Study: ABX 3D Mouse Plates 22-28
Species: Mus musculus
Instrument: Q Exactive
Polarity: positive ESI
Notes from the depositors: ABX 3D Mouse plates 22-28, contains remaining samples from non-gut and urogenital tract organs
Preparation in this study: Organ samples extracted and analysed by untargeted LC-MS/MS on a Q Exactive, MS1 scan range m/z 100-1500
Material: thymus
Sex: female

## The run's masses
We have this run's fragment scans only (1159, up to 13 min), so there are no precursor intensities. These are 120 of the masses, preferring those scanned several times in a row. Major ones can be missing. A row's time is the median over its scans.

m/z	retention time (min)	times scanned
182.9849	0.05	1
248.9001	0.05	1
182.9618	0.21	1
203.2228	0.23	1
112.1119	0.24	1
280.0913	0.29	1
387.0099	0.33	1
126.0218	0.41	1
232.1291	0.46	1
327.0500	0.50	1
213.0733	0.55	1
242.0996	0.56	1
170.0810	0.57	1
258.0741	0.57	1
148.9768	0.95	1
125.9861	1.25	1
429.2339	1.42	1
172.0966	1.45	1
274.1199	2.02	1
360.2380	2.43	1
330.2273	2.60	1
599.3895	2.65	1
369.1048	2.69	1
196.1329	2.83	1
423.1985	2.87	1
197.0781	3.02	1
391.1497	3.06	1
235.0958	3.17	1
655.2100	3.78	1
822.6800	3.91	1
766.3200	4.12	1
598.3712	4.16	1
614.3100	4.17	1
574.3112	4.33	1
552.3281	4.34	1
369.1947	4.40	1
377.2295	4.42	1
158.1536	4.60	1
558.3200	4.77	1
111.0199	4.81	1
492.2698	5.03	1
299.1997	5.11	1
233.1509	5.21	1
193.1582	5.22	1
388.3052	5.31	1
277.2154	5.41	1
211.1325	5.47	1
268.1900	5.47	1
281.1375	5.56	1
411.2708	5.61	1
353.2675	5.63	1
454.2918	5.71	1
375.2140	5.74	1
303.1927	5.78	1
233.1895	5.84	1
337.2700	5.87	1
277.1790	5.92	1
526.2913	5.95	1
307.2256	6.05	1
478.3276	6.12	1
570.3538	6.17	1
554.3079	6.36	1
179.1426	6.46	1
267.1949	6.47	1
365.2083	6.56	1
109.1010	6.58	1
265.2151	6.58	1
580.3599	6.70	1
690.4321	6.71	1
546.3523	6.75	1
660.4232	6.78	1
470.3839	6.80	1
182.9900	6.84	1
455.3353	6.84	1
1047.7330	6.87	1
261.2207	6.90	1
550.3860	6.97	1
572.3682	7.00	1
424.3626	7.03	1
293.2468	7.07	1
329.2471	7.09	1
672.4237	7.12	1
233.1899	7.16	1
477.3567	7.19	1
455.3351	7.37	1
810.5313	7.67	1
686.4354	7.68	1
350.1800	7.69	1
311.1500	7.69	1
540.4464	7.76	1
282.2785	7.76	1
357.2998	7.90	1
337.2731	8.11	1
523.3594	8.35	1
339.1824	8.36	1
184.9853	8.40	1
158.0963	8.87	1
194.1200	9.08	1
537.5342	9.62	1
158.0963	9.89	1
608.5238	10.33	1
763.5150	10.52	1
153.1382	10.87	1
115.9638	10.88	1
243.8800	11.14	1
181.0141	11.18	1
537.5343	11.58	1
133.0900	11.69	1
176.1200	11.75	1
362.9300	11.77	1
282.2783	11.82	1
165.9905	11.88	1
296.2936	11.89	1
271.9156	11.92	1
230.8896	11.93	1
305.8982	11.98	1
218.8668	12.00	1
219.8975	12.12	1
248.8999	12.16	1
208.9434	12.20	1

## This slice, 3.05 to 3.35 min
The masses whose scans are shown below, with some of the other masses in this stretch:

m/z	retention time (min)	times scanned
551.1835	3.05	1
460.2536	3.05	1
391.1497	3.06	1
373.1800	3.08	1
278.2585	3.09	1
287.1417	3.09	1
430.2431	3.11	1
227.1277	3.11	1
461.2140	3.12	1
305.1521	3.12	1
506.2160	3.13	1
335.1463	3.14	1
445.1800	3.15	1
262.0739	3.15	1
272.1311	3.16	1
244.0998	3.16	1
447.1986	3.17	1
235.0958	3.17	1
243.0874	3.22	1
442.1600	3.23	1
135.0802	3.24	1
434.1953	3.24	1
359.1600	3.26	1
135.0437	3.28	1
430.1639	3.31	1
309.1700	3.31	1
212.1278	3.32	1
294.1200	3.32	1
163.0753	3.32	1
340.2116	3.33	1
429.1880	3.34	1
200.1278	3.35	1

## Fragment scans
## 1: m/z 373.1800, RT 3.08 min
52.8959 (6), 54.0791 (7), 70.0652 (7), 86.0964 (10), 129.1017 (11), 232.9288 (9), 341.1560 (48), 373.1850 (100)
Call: Low-mass fragments fit 86.0964 C5H12N+, 70.0652 C4H8N+. Often a marker: 86.0964 (leucine or isoleucine immonium); isomers are possible. No confident formula. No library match.

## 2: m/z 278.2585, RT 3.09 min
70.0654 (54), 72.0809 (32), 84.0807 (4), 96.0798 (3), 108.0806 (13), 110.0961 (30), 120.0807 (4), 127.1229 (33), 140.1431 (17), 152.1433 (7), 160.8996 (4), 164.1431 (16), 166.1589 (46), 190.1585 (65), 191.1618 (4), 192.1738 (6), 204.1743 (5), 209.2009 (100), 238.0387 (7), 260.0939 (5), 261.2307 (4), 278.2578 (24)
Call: C17H32N3+; most likely C17H31N3 as [M+H]+. No structure assigned. Estimated probability 0.75.
Annotated peaks: m/z 278.2578 precursor | m/z 209.2009 C13H25N2+ (loss of C4H7N) | m/z 204.1743 C14H22N+ (loss of C3H10N2) | m/z 192.1738 C13H22N+ (loss of C4H10N2) | m/z 190.1585 C13H20N+ (loss of C4H12N2) | m/z 166.1589 C11H20N+ (loss of C6H12N2) | m/z 164.1431 C11H18N+ (loss of C6H14N2) | m/z 152.1433 C10H18N+ (loss of C7H14N2) | m/z 140.1431 C9H18N+ (loss of C8H14N2) | m/z 127.1229 C7H15N2+ (loss of C10H17N) | m/z 120.0807 C8H10N+ (loss of C9H22N2) | m/z 110.0961 C7H12N+ (loss of C10H20N2) | m/z 108.0806 C7H10N+ (loss of C10H22N2) | m/z 72.0809 C4H10N+ | m/z 70.0654 C4H8N+

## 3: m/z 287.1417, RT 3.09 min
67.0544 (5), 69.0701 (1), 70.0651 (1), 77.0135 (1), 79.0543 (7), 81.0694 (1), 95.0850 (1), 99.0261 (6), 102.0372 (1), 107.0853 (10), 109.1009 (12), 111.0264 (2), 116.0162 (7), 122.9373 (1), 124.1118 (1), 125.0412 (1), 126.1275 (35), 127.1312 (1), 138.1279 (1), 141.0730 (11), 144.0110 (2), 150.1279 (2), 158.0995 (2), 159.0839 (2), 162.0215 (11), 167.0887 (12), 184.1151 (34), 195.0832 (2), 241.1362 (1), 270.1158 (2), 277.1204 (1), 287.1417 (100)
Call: Tentative composition C13H23N2O3S+. Estimated probability 0.87.
Annotated peaks: m/z 287.1417 precursor | m/z 270.1158 C13H20NO3S+ (loss of NH3) | m/z 241.1362 C12H21N2OS+ (loss of CH2O2) | m/z 195.0832 C11H15OS+ (loss of C2H8N2O2) | m/z 184.1151 C10H18NS+ (loss of C3H5NO3) | m/z 167.0887 C10H15S+ (loss of C3H8N2O3) | m/z 162.0215 C5H8NO3S+ (loss of C8H15N) | m/z 159.0839 C8H15OS+ (loss of C5H8N2O2) | m/z 158.0995 C8H16NS+ (loss of C5H7NO3) | m/z 150.1279 C10H16N+ (loss of C3H7NO3S) | m/z 144.0110 C5H6NO2S+ (loss of C8H17NO) | m/z 141.0730 C8H13S+ (loss of C5H10N2O3) | m/z 126.1275 C8H16N+ (loss of C5H7NO3S) | m/z 116.0162 C4H6NOS+ (loss of C9H17NO2) | m/z 111.0264 C6H7S+ (loss of C7H16N2O3) | m/z 109.1009 C8H13+ (loss of C5H10N2O3S) | m/z 107.0853 C8H11+ (loss of C5H12N2O3S) | m/z 99.0261 C5H7S+ (loss of C8H16N2O3) | m/z 79.0543 C6H7+ | m/z 67.0544 C5H7+

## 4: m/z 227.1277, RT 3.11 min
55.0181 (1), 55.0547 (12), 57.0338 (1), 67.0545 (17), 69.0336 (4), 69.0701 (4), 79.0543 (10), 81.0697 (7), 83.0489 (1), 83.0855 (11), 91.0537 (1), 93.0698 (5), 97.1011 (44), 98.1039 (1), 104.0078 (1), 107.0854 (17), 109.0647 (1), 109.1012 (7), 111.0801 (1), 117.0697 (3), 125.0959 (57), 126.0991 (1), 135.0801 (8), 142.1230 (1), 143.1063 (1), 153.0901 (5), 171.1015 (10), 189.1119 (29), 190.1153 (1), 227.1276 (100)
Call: Composition C12H19O4+; not identified further. Estimated probability 1.00.
Annotated peaks: m/z 227.1276 precursor | m/z 189.1119 C9H17O4+ (loss of C3H2) | m/z 171.1015 C9H15O3+ (loss of C3H4O) | m/z 153.0901 C9H13O2+ (loss of C3H6O2) | m/z 135.0801 C9H11O+ (loss of C3H8O3) | m/z 125.0959 C8H13O+ (loss of C4H6O3) | m/z 117.0697 C9H9+ | m/z 109.1012 C8H13+ (loss of C4H6O4) | m/z 107.0854 C8H11+ (loss of C4H8O4) | m/z 97.1011 C7H13+ (loss of C5H6O4) | m/z 93.0698 C7H9+ (loss of C5H10O4) | m/z 83.0855 C6H11+ (loss of C6H8O4) | m/z 81.0697 C6H9+ (loss of C6H10O4) | m/z 79.0543 C6H7+ (loss of C6H12O4) | m/z 69.0701 C5H9+ (loss of C7H10O4) | m/z 69.0336 C4H5O+ (loss of C8H14O3) | m/z 67.0545 C5H7+ (loss of C7H12O4) | m/z 55.0547 C4H7+ (loss of C8H12O4)

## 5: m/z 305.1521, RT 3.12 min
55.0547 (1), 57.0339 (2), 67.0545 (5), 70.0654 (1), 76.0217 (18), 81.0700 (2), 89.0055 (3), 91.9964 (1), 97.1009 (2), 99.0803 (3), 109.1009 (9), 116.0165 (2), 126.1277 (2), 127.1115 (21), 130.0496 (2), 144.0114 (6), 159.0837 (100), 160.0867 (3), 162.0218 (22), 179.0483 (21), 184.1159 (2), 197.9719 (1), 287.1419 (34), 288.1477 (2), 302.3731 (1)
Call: C13H25N2O4S+; most likely C13H24N2O4S as [M+H]+. No structure assigned. Estimated probability 0.91.
Annotated peaks: m/z 287.1419 C13H23N2O3S+ (loss of H2O) | m/z 179.0483 C5H11N2O3S+ (loss of C8H14O) | m/z 162.0218 C5H8NO3S+ (loss of C8H17NO) | m/z 159.0837 C8H15OS+ (loss of C5H10N2O3) | m/z 144.0114 C5H6NO2S+ (loss of C8H19NO2) | m/z 127.1115 C8H15O+ (loss of C5H10N2O3S) | m/z 109.1009 C8H13+ (loss of C5H12N2O4S) | m/z 76.0217 C2H6NS+ | m/z 67.0545 C5H7+
Possible structures for C13H24N2O4S [M+H]+ (probability): 22% CCCCCC(=O)CCSCC(N)C(=O)NCC(=O)O (in silico) | 78% not listed

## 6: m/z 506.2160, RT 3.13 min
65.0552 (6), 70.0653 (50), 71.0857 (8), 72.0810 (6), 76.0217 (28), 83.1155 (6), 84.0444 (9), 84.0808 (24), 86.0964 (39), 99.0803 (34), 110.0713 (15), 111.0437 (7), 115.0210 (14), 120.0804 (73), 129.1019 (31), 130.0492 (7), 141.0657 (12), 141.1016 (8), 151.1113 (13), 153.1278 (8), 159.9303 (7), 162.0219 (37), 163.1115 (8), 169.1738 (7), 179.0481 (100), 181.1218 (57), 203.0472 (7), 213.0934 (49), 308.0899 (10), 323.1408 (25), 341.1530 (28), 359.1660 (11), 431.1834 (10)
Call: C21H36N3O9S+; most likely C21H35N3O9S as [M+H]+. No structure assigned. Estimated probability 0.92.
Annotated peaks: m/z 431.1834 C19H31N2O7S+ (loss of C2H5NO2) | m/z 359.1660 C19H25N3O2S+• | m/z 341.1530 C16H25N2O4S+ (loss of C5H11NO5) | m/z 323.1408 C16H23N2O3S+ (loss of C5H13NO6) | m/z 308.0899 C10H18N3O6S+ (loss of C11H18O3) | m/z 213.0934 C11H17O2S+ | m/z 181.1218 C11H17O2+ | m/z 163.1115 C11H15O+ | m/z 162.0219 C5H8NO3S+ | m/z 153.1278 C10H17O+ | m/z 151.1113 C10H15O+ | m/z 141.1016 C7H13N2O+ | m/z 141.0657 C6H9N2O2+ | m/z 130.0492 C5H8NO3+ | m/z 129.1019 C6H13N2O+ | m/z 120.0804 C8H10N+ | m/z 115.0210 C5H7OS+ | m/z 111.0437 C6H7O2+ | m/z 110.0713 C5H8N3+ | m/z 99.0803 C6H11O+ | m/z 86.0964 C5H12N+ | m/z 84.0808 C5H10N+ | m/z 84.0444 C4H6NO+ | m/z 76.0217 C2H6NS+ | m/z 72.0810 C4H10N+ | m/z 71.0857 C5H11+ | m/z 70.0653 C4H8N+

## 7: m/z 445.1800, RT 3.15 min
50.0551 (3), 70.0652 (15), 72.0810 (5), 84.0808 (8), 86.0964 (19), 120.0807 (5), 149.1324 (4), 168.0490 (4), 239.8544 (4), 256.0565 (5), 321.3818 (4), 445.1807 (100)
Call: Low-mass fragments fit 149.1324 C11H17+, 120.0807 C8H10N+, 86.0964 C5H12N+, 84.0808 C5H10N+, 72.0810 C4H10N+, 70.0652 C4H8N+. Often a marker: 120.0807 (phenylalanine immonium), 86.0964 (leucine or isoleucine immonium), 84.0808 (lysine or pipecolate immonium); isomers are possible. Ranked ion formulas (unconfirmed): C19H29N2O10+, score 0.16. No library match.

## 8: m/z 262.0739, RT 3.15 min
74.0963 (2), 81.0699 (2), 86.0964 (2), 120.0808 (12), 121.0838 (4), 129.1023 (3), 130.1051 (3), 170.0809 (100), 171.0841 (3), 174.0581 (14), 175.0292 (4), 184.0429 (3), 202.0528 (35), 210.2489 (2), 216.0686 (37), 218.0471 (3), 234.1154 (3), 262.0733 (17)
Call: Tentative composition C10H16NO5S+. Estimated probability 0.75.
Annotated peaks: m/z 262.0733 precursor | m/z 216.0686 C9H14NO3S+ (loss of CH2O2) | m/z 202.0528 C8H12NO3S+ (loss of C2H4O2) | m/z 174.0581 C7H12NO2S+ (loss of C3H4O3) | m/z 170.0809 C8H12NO3+ (loss of C2H4O2S) | m/z 120.0808 C8H10N+ (loss of C2H6O5S)

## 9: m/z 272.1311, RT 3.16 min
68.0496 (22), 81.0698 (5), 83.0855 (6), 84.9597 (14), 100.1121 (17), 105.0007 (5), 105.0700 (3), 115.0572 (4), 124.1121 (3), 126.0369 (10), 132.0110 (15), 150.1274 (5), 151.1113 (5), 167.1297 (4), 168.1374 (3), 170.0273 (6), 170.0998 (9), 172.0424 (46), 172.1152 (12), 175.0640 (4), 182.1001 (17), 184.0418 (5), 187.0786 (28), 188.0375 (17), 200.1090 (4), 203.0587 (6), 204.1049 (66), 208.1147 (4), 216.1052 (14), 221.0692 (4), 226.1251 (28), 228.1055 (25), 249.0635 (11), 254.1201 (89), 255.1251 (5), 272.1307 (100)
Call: Composition C13H22NO3S+; not identified further. Estimated probability 0.91.
Annotated peaks: m/z 272.1307 precursor | m/z 254.1201 C13H20NO2S+ (loss of H2O) | m/z 228.1055 C11H18NO2S+ (loss of C2H4O) | m/z 226.1251 C12H20NOS+ (loss of CH2O2) | m/z 216.1052 C10H18NO2S+ (loss of C3H4O) | m/z 208.1147 C12H18NS+ (loss of CH2O2 + H2O) | m/z 204.1049 C9H18NO2S+ (loss of C4H4O) | m/z 188.0375 C7H10NO3S+ (loss of C6H12) | m/z 187.0786 C9H15O2S+ (loss of C4H7NO) | m/z 184.0418 C8H10NO2S+ (loss of C5H12O) | m/z 182.1001 C10H16NS+ (loss of C3H6O3) | m/z 172.1152 C9H18NS+ (loss of C4H4O3) | m/z 172.0424 C7H10NO2S+ (loss of C6H12O) | m/z 170.0998 C9H16NS+ (loss of C4H6O3) | m/z 170.0273 C7H8NO2S+ (loss of C6H14O) | m/z 151.1113 C10H15O+ (loss of C3H7NO2S) | m/z 150.1274 C10H16N+ (loss of C3H6O3S) | m/z 132.0110 C4H6NO2S+ (loss of C9H16O) | m/z 126.0369 C6H8NS+ (loss of C7H14O3) | m/z 115.0572 C6H11S+ (loss of C7H11NO3) | m/z 105.0007 C3H5O2S+ (loss of C10H17NO) | m/z 100.1121 C6H14N+ (loss of C7H8O3S) | m/z 83.0855 C6H11+ (loss of C7H11NO3S) | m/z 81.0698 C6H9+ (loss of C7H13NO3S) | m/z 68.0496 C4H6N+

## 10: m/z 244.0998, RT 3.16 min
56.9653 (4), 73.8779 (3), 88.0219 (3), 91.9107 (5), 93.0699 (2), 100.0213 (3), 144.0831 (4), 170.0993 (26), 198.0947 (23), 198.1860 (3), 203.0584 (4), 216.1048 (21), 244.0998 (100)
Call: C11H18NO3S+; most likely C11H17NO3S as [M+H]+. No structure assigned. Estimated probability 0.74.
Annotated peaks: m/z 244.0998 precursor | m/z 216.1048 C10H18NO2S+ (loss of CO) | m/z 198.0947 C10H16NOS+ (loss of CH2O2) | m/z 170.0993 C9H16NS+ (loss of C2H2O3) | m/z 144.0831 C7H14NS+ (loss of C4H4O3) | m/z 100.0213 C4H6NS+ (loss of C7H12O3) | m/z 93.0699 C7H9+ (loss of C4H9NO3S) | m/z 88.0219 C3H6NS+ (loss of C8H12O3)

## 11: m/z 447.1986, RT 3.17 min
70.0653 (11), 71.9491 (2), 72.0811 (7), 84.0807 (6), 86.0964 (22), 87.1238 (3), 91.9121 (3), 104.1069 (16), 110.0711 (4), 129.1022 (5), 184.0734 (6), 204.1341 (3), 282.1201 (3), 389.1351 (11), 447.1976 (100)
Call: Low-mass fragments fit 129.1022 C6H13N2O+, 110.0711 C5H8N3+, 104.1069 C5H14NO+, 86.0964 C5H12N+, 84.0807 C5H10N+, 72.0811 C4H10N+, 70.0653 C4H8N+. Often a marker: 110.0711 (histidine immonium), 104.1069 (choline), 84.0807 (lysine or pipecolate immonium); isomers are possible. No confident formula. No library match.

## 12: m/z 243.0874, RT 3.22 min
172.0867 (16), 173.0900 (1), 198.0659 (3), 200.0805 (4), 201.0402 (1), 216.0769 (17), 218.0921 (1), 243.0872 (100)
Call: [M+H]+ of C12H10N4O2: lumichrome, Cc1cc2nc3[nH]c(=O)[nH]c(=O)c3nc2cc1C. Estimated probability 0.95.
Annotated peaks: m/z 243.0872 precursor | m/z 216.0769 C11H10N3O2+ (loss of HCN) | m/z 198.0659 C11H8N3O+ (loss of CH3NO) | m/z 172.0867 C10H10N3+ (loss of C2HNO2)
Possible structures for C12H10N4O2 [M+H]+ (probability): 95% lumichrome, Cc1cc2nc3[nH]c(=O)[nH]c(=O)c3nc2cc1C | 5% not listed

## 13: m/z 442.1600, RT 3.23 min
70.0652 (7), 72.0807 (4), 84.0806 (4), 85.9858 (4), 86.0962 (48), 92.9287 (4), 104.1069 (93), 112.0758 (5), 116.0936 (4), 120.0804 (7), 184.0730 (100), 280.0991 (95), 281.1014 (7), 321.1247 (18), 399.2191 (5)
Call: Ranked ion formulas (unconfirmed): C22H24N3O7+, score 0.83. The first would be C22H23N3O7 as [M+H]+. Under C22H24N3O7+: assigned ions: 120.0804 C8H10N+, 112.0758 C6H10NO+, 104.1069 C5H14NO+, 86.0962 C5H12N+, 84.0806 C5H10N+, 72.0807 C4H10N+, 70.0652 C4H8N+. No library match.

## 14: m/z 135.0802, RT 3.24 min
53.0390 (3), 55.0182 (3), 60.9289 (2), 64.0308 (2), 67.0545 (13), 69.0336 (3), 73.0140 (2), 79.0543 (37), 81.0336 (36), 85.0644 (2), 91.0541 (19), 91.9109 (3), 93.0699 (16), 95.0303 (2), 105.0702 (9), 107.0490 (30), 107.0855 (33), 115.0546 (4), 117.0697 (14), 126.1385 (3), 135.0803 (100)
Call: Composition C9H11O+; not identified further. Estimated probability 1.00.
Annotated peaks: m/z 135.0803 precursor | m/z 117.0697 C9H9+ (loss of H2O) | m/z 107.0855 C8H11+ (loss of CO) | m/z 107.0490 C7H7O+ (loss of C2H4) | m/z 105.0702 C8H9+ (loss of CH2O) | m/z 93.0699 C7H9+ (loss of C2H2O) | m/z 91.0541 C7H7+ (loss of C2H4O) | m/z 85.0644 C5H9O+ (loss of C4H2) | m/z 81.0336 C5H5O+ (loss of C4H6) | m/z 79.0543 C6H7+ (loss of C3H4O) | m/z 69.0336 C4H5O+ (loss of C5H6) | m/z 67.0545 C5H7+ (loss of C4H4O) | m/z 55.0182 C3H3O+ (loss of C6H8) | m/z 53.0390 C4H5+ (loss of C5H6O)
Possible structures for C9H12O2 [M+H-H2O]+ (probability): 5% 3a-hydroxy-5,6,7,7a-tetrahydro-4H-inden-1-one, O=C1C=CC2(O)CCCCC12 | 3% 7-hydroxy-3a,4,5,6,7,7a-hexahydroinden-1-one, O=C1C=CC2CCCC(O)C12 | 3% 3-(cyclohexen-1-yl)prop-2-enoic acid, O=C(O)C=CC1=CCCCC1 | 89% not listed

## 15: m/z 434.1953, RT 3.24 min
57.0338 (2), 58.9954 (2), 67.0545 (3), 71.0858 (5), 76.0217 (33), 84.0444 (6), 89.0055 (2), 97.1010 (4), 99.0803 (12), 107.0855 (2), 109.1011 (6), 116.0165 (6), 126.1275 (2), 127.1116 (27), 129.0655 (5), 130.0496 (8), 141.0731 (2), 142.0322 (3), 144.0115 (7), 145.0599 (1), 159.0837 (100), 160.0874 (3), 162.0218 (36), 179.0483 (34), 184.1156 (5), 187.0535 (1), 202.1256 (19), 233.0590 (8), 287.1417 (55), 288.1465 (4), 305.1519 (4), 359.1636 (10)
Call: C18H32N3O7S+; most likely C18H31N3O7S as [M+H]+. No structure assigned. Estimated probability 0.99. Class: Carboxylic acids and derivatives.
Annotated peaks: m/z 359.1636 C16H27N2O5S+ (loss of C2H5NO2) | m/z 287.1417 C13H23N2O3S+ (loss of C5H9NO4) | m/z 202.1256 C10H20NOS+ | m/z 184.1156 C10H18NS+ | m/z 162.0218 C5H8NO3S+ | m/z 159.0837 C8H15OS+ | m/z 144.0115 C5H6NO2S+ | m/z 130.0496 C5H8NO3+ | m/z 129.0655 C5H9N2O2+ | m/z 127.1116 C8H15O+ | m/z 116.0165 C4H6NOS+ | m/z 109.1011 C8H13+ | m/z 99.0803 C6H11O+ | m/z 84.0444 C4H6NO+ | m/z 76.0217 C2H6NS+ | m/z 71.0858 C5H11+
Possible structures for C18H31N3O7S [M+H]+ (probability): 21% CCCCCC(=O)CCSCC(NC(=O)CCC(N)C(=O)O)C(=O)NCC(=O)O (in silico) | 79% not listed

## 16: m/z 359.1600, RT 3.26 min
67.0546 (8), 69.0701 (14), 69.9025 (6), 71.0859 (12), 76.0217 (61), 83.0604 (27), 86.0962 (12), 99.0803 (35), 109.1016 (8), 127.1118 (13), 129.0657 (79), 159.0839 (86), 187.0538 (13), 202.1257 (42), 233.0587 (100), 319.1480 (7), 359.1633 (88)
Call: Low-mass fragments fit 129.0657 C5H9N2O2+, 127.1118 C8H15O+, 109.1016 C8H13+, 99.0803 C6H11O+, 86.0962 C5H12N+, 83.0604 C4H7N2+, 71.0859 C5H11+, 69.0701 C5H9+, 67.0546 C5H7+. Ranked ion formulas (unconfirmed): C14H28N2NaO5S+, score 0.09. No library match.

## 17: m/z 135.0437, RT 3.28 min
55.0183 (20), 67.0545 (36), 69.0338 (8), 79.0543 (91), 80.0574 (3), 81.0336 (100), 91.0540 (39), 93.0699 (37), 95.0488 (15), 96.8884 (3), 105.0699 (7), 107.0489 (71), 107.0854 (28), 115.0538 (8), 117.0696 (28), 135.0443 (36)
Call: Composition C8H7O2+; not identified further. Estimated probability 1.00.
Annotated peaks: m/z 135.0443 precursor | m/z 107.0489 C7H7O+ (loss of CO) | m/z 91.0540 C7H7+ (loss of CO2) | m/z 81.0336 C5H5O+ (loss of C3H2O) | m/z 79.0543 C6H7+ (loss of C2O2) | m/z 69.0338 C4H5O+ (loss of C4H2O) | m/z 55.0183 C3H3O+ (loss of C5H4O)

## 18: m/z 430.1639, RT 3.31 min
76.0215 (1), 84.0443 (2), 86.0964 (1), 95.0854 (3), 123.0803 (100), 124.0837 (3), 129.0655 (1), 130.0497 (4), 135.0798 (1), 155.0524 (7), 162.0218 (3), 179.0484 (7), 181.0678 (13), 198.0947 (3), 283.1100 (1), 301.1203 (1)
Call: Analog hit: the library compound | O=C(O)CNC(=O)C(CS)NC(=O)CCC(NCc1ccco1)C(=O)O | [M+H]+ | delta +42.0470 | +C3H6. Ion C18H28N3O7S+, neutral C18H27N3O7S. Treat the relationship as a lead only.
Annotated peaks: m/z 301.1203 C13H21N2O4S+ (loss of C5H7NO3) | m/z 283.1100 C13H19N2O3S+ (loss of C5H9NO4) | m/z 198.0947 C10H16NOS+ | m/z 181.0678 C10H13OS+ | m/z 162.0218 C5H8NO3S+ | m/z 155.0524 C8H11OS+ | m/z 130.0497 C5H8NO3+ | m/z 123.0803 C8H11O+ | m/z 95.0854 C7H11+ | m/z 84.0443 C4H6NO+ | m/z 76.0215 C2H6NS+

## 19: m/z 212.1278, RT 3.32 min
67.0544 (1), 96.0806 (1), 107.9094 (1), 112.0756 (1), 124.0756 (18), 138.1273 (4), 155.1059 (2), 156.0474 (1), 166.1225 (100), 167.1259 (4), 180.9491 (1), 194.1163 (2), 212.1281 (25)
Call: C11H18NO3+; most likely C11H17NO3 as [M+H]+. No structure assigned. Estimated probability 0.96.
Annotated peaks: m/z 212.1281 precursor | m/z 166.1225 C10H16NO+ (loss of CH2O2) | m/z 138.1273 C9H16N+ (loss of C2H2O3) | m/z 124.0756 C7H10NO+ (loss of C4H8O2)

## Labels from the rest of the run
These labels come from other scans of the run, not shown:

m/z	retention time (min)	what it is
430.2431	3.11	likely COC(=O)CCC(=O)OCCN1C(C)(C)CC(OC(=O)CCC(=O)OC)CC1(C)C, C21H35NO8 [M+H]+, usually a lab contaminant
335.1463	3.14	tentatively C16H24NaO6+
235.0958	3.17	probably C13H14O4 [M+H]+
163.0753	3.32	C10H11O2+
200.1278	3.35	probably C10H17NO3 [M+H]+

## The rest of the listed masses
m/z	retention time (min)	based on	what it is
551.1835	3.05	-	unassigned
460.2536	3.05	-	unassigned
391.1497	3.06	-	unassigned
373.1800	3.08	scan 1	unassigned
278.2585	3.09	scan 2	probably C17H31N3 [M+H]+
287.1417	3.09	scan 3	tentatively C13H23N2O3S+
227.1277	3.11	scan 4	C12H19O4+
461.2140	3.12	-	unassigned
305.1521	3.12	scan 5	probably C13H24N2O4S [M+H]+
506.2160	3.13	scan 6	probably C21H35N3O9S [M+H]+
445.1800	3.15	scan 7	unassigned
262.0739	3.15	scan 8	tentatively C10H16NO5S+
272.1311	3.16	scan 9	C13H22NO3S+
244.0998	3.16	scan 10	probably C11H17NO3S [M+H]+
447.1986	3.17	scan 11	unassigned
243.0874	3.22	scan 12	lumichrome, C12H10N4O2 [M+H]+
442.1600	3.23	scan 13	unassigned
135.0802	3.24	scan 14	C9H11O+
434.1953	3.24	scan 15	probably C18H31N3O7S [M+H]+
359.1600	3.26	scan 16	unassigned
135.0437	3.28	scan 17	C8H7O2+
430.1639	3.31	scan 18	probably C18H27N3O7S [M+H]+
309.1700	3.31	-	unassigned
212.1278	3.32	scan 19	probably C11H17NO3 [M+H]+
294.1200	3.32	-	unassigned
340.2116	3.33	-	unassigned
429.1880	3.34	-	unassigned